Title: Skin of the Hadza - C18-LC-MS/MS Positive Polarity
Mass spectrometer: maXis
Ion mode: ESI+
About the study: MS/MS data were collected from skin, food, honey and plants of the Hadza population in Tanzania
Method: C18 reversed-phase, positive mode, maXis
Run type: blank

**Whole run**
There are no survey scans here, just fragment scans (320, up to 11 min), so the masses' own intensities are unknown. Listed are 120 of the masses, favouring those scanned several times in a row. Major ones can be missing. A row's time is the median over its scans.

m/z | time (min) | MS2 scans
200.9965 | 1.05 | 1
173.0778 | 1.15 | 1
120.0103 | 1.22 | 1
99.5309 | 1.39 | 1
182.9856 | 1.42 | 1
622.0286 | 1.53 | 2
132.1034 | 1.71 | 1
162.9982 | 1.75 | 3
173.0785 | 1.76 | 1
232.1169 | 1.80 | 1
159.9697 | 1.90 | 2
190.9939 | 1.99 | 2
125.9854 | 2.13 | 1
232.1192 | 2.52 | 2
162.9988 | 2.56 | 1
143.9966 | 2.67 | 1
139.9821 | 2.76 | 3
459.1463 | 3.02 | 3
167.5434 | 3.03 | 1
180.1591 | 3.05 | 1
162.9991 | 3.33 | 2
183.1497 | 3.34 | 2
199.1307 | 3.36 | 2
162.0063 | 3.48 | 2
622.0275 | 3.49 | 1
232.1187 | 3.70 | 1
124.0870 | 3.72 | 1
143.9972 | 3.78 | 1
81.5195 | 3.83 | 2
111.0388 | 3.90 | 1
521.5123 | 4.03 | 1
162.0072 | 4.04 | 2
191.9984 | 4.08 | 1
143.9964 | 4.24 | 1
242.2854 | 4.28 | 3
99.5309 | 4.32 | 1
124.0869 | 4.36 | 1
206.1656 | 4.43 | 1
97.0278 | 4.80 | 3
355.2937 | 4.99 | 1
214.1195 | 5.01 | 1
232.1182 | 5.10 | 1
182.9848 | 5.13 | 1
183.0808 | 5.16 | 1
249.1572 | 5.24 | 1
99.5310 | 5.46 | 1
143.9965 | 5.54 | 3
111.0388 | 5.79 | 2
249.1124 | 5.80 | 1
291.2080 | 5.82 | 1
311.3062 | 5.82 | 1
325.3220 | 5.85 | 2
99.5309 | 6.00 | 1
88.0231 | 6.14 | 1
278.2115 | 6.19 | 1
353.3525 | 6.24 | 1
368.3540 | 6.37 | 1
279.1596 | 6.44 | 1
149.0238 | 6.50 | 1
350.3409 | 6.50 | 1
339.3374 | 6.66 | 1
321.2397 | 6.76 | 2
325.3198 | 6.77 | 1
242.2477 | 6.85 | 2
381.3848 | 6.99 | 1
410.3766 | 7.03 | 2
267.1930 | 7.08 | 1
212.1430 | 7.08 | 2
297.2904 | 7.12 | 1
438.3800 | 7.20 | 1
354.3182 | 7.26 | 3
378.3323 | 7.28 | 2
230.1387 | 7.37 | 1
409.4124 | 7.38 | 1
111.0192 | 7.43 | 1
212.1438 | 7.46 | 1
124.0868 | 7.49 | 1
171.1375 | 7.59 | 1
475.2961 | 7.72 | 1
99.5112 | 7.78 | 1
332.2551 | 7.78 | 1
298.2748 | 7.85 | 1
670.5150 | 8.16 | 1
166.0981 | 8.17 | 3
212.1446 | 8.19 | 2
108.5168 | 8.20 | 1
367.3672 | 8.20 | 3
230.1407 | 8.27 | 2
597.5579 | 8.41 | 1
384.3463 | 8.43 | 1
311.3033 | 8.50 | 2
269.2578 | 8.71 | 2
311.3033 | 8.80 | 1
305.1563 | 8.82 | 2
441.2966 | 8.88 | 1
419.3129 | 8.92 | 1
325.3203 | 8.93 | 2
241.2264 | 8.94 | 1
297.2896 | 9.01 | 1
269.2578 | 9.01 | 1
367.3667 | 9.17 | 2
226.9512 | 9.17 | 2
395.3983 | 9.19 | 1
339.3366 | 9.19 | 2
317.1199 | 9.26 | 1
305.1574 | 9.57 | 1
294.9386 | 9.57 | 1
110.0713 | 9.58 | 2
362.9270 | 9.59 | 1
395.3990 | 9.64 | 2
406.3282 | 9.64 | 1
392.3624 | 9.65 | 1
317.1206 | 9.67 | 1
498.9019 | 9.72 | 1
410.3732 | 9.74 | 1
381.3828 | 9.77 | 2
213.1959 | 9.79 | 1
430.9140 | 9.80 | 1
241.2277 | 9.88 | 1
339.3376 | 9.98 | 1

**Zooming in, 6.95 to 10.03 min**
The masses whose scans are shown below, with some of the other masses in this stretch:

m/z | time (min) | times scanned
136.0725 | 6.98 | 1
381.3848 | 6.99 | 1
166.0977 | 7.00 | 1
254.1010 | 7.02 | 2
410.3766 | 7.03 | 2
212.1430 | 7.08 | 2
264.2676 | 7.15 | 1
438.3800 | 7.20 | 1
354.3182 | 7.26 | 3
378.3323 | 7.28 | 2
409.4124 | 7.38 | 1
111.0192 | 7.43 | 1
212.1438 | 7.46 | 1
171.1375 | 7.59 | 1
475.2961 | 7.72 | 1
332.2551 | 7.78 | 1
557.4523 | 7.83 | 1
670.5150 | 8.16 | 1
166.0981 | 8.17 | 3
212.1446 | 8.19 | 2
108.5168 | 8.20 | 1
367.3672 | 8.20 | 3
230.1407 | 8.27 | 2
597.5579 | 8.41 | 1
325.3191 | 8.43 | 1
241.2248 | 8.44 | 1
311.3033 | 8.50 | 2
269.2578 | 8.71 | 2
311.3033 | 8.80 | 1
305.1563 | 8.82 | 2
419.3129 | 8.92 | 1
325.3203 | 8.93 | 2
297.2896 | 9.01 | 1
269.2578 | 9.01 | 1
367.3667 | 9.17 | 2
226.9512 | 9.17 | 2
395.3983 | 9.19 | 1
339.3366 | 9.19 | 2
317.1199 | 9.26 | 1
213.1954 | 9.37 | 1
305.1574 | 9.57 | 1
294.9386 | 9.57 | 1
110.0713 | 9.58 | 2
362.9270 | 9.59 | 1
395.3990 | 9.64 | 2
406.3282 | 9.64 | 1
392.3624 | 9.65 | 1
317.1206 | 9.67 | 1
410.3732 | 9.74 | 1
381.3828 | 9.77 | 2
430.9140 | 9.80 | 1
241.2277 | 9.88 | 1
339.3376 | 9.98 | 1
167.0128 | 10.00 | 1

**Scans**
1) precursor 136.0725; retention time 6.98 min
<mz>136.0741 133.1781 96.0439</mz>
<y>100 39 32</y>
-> Tentative composition C6H11NNaO+. A better scan would help confirm this.

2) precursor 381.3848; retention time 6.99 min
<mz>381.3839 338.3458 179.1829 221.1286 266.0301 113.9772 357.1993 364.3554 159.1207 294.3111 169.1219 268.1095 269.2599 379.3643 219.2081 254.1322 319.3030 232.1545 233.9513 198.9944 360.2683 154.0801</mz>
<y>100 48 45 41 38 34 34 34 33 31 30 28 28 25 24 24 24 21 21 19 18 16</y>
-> Tentative composition C24H49N2O+. Much of the strong signal is not assigned to this ion.

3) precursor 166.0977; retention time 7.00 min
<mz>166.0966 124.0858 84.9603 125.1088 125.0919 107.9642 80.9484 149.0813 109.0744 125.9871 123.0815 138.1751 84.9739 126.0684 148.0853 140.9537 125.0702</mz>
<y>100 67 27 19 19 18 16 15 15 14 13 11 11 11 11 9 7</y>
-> Composition C8H12N3O+; not identified further. A better scan would help confirm this.

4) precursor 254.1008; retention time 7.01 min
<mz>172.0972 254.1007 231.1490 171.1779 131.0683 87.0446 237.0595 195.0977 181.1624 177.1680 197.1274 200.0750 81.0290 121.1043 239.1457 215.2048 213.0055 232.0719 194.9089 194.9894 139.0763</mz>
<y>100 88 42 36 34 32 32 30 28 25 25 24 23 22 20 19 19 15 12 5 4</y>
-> Tentatively 2-[acetyl(2-acetyloxyethyl)amino]ethyl acetate, CC(=O)OCCN(CCOC(C)=O)C(C)=O (C10H17NO5, [M+Na]+).

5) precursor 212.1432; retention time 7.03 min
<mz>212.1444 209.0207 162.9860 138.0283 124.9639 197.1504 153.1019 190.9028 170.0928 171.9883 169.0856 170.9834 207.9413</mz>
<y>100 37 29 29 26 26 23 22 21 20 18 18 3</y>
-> Tentative composition C15H18N+. A better scan would help confirm this. Much of the strong signal is not assigned to this ion.

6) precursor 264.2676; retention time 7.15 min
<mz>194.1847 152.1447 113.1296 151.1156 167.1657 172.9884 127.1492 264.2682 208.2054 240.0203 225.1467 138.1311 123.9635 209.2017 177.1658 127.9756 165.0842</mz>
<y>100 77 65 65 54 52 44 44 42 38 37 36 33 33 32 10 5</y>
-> Mass differences fit C4H8 to 208.2054.

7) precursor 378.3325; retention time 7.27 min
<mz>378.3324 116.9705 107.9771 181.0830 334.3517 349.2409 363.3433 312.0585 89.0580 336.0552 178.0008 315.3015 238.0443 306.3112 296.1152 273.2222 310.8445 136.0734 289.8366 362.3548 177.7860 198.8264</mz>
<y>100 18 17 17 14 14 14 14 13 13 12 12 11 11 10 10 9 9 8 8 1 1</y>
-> Tentative composition C22H45NNaO2+. This ion alone may not settle the call.

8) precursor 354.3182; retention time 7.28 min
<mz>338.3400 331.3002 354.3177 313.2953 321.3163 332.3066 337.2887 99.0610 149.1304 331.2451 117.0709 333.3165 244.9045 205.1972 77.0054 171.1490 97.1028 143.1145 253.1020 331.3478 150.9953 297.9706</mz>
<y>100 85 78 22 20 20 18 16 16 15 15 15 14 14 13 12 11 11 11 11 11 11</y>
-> No annotation.

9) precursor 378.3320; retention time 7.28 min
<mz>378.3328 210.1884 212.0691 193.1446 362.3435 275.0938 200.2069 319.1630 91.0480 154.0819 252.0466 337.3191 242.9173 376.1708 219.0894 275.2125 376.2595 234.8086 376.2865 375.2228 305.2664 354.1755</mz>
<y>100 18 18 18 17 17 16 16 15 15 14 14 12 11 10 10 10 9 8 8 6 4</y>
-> Tentative composition C22H45NNaO2+. This ion alone may not settle the call. Much of the strong signal is not assigned to this ion.

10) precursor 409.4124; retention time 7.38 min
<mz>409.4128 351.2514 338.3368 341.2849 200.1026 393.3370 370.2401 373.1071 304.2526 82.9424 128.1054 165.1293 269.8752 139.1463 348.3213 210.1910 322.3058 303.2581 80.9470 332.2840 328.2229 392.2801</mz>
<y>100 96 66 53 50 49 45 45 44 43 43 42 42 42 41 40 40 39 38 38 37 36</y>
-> No annotation.

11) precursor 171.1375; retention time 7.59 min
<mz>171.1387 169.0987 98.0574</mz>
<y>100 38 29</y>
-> Tentative composition C10H19O2+. A better scan would help confirm this.

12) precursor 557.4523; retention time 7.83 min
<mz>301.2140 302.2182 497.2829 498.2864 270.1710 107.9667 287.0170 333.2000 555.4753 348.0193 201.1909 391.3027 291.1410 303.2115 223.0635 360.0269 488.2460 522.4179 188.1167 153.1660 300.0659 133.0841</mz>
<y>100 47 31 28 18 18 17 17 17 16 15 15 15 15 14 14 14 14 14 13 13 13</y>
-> Mass differences fit H2O + NH3 to 522.4179.

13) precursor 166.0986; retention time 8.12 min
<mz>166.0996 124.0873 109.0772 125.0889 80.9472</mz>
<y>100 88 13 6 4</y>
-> Mass differences fit C2H2O to 124.0873. Ranked ion formulas (unconfirmed): C8H12N3O+, score 0.18.

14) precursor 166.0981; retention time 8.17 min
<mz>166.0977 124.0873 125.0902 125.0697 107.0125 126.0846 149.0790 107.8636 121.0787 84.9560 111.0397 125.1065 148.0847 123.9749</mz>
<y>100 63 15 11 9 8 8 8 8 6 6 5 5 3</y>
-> Composition C8H12N3O+; not identified further. A better scan would help confirm this.

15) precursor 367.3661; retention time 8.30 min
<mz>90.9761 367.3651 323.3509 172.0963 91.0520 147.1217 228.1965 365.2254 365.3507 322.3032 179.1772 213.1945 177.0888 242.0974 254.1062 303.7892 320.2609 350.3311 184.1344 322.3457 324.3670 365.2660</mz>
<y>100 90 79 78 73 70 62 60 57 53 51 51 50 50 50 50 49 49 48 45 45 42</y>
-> Mass differences fit CH3NO to 322.3457.

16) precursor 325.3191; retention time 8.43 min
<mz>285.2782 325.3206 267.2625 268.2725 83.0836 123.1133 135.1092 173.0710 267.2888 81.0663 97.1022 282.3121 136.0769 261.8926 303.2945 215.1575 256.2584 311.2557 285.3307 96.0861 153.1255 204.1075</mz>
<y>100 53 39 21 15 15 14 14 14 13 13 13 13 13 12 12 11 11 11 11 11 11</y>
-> Mass differences fit HNCO to 282.3121.

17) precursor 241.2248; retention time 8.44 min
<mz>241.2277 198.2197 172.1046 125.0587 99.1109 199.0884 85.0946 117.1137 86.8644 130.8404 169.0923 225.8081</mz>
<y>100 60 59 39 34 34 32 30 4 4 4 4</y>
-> Mass differences fit HNCO to 198.2197.

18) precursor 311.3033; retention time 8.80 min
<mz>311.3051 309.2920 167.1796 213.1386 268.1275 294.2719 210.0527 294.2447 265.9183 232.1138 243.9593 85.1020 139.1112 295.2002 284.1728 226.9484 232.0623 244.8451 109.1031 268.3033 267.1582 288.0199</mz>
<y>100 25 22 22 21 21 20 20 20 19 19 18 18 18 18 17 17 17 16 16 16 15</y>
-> No annotation.

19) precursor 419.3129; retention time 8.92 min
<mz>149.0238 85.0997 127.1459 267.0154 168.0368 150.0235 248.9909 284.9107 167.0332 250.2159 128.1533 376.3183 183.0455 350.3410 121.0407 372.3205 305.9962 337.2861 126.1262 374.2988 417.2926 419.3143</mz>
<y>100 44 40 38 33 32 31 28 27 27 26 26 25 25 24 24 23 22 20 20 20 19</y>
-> Tentative composition C26H43O4+. A better scan would help confirm this. Much of the strong signal is not assigned to this ion.

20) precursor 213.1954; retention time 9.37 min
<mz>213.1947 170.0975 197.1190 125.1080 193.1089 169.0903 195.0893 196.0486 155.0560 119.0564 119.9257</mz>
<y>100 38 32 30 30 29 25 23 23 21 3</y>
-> Unassigned.

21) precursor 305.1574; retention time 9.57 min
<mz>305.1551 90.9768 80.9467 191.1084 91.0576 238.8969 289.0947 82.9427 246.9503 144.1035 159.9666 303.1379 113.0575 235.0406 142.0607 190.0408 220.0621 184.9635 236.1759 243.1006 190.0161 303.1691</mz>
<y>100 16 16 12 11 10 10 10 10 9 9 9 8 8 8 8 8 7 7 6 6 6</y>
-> No annotation.

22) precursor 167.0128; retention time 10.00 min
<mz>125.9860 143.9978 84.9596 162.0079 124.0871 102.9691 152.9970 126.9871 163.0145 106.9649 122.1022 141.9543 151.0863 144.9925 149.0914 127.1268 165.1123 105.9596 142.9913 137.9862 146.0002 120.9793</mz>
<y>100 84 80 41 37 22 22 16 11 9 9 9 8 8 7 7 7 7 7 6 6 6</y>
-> Probably not a sample metabolite as such: calcium adduct ion, CaC5H7N2O2+.

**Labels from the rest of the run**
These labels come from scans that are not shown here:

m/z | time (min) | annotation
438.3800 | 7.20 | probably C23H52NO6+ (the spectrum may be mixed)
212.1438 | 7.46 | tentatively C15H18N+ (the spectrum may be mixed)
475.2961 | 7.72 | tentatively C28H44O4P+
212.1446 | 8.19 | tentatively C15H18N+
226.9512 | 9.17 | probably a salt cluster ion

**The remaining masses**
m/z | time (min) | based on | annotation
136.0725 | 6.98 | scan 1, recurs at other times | tentatively C6H11NNaO+ (perhaps background, or a peak's tail)
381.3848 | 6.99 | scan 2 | tentatively C24H49N2O+ (the spectrum may be mixed)
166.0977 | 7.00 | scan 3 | probably C8H12N3O+
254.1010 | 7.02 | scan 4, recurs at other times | tentatively 2-[acetyl(2-acetyloxyethyl)amino]ethyl acetate, C10H17NO5 [M+Na]+, usually a lab contaminant (perhaps background, or a peak's tail)
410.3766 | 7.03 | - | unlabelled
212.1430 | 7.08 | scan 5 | tentatively C15H18N+ (the spectrum may be mixed)
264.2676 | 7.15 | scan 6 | unlabelled
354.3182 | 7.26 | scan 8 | unlabelled
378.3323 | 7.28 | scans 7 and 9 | tentatively C22H45NNaO2+
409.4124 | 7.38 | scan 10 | unlabelled
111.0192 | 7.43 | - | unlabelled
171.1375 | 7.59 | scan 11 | tentatively C10H19O2+
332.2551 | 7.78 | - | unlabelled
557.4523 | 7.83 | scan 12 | unlabelled
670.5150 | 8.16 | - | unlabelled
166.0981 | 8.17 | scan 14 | probably C8H12N3O+
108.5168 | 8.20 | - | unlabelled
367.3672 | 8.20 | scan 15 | unlabelled
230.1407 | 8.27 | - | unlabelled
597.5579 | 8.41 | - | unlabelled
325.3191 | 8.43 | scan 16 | unlabelled
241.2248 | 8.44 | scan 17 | unlabelled
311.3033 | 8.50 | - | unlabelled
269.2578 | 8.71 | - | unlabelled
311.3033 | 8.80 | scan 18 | unlabelled
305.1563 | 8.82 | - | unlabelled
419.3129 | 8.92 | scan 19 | tentatively C26H43O4+ (the spectrum may be mixed)
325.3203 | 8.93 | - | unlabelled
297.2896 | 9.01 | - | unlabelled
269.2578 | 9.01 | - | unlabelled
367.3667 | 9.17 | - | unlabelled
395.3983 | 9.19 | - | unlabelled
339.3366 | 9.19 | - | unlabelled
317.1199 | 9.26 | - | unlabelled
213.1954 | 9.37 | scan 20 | unlabelled
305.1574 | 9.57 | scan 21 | unlabelled
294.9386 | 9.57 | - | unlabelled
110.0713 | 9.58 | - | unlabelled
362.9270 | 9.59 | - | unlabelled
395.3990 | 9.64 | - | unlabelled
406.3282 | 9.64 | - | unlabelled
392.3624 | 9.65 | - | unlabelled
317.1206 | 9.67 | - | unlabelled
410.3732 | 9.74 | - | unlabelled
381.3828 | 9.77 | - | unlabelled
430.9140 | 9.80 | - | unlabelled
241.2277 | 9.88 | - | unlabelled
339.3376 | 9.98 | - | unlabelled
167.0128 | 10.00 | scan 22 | probably a calcium adduct ion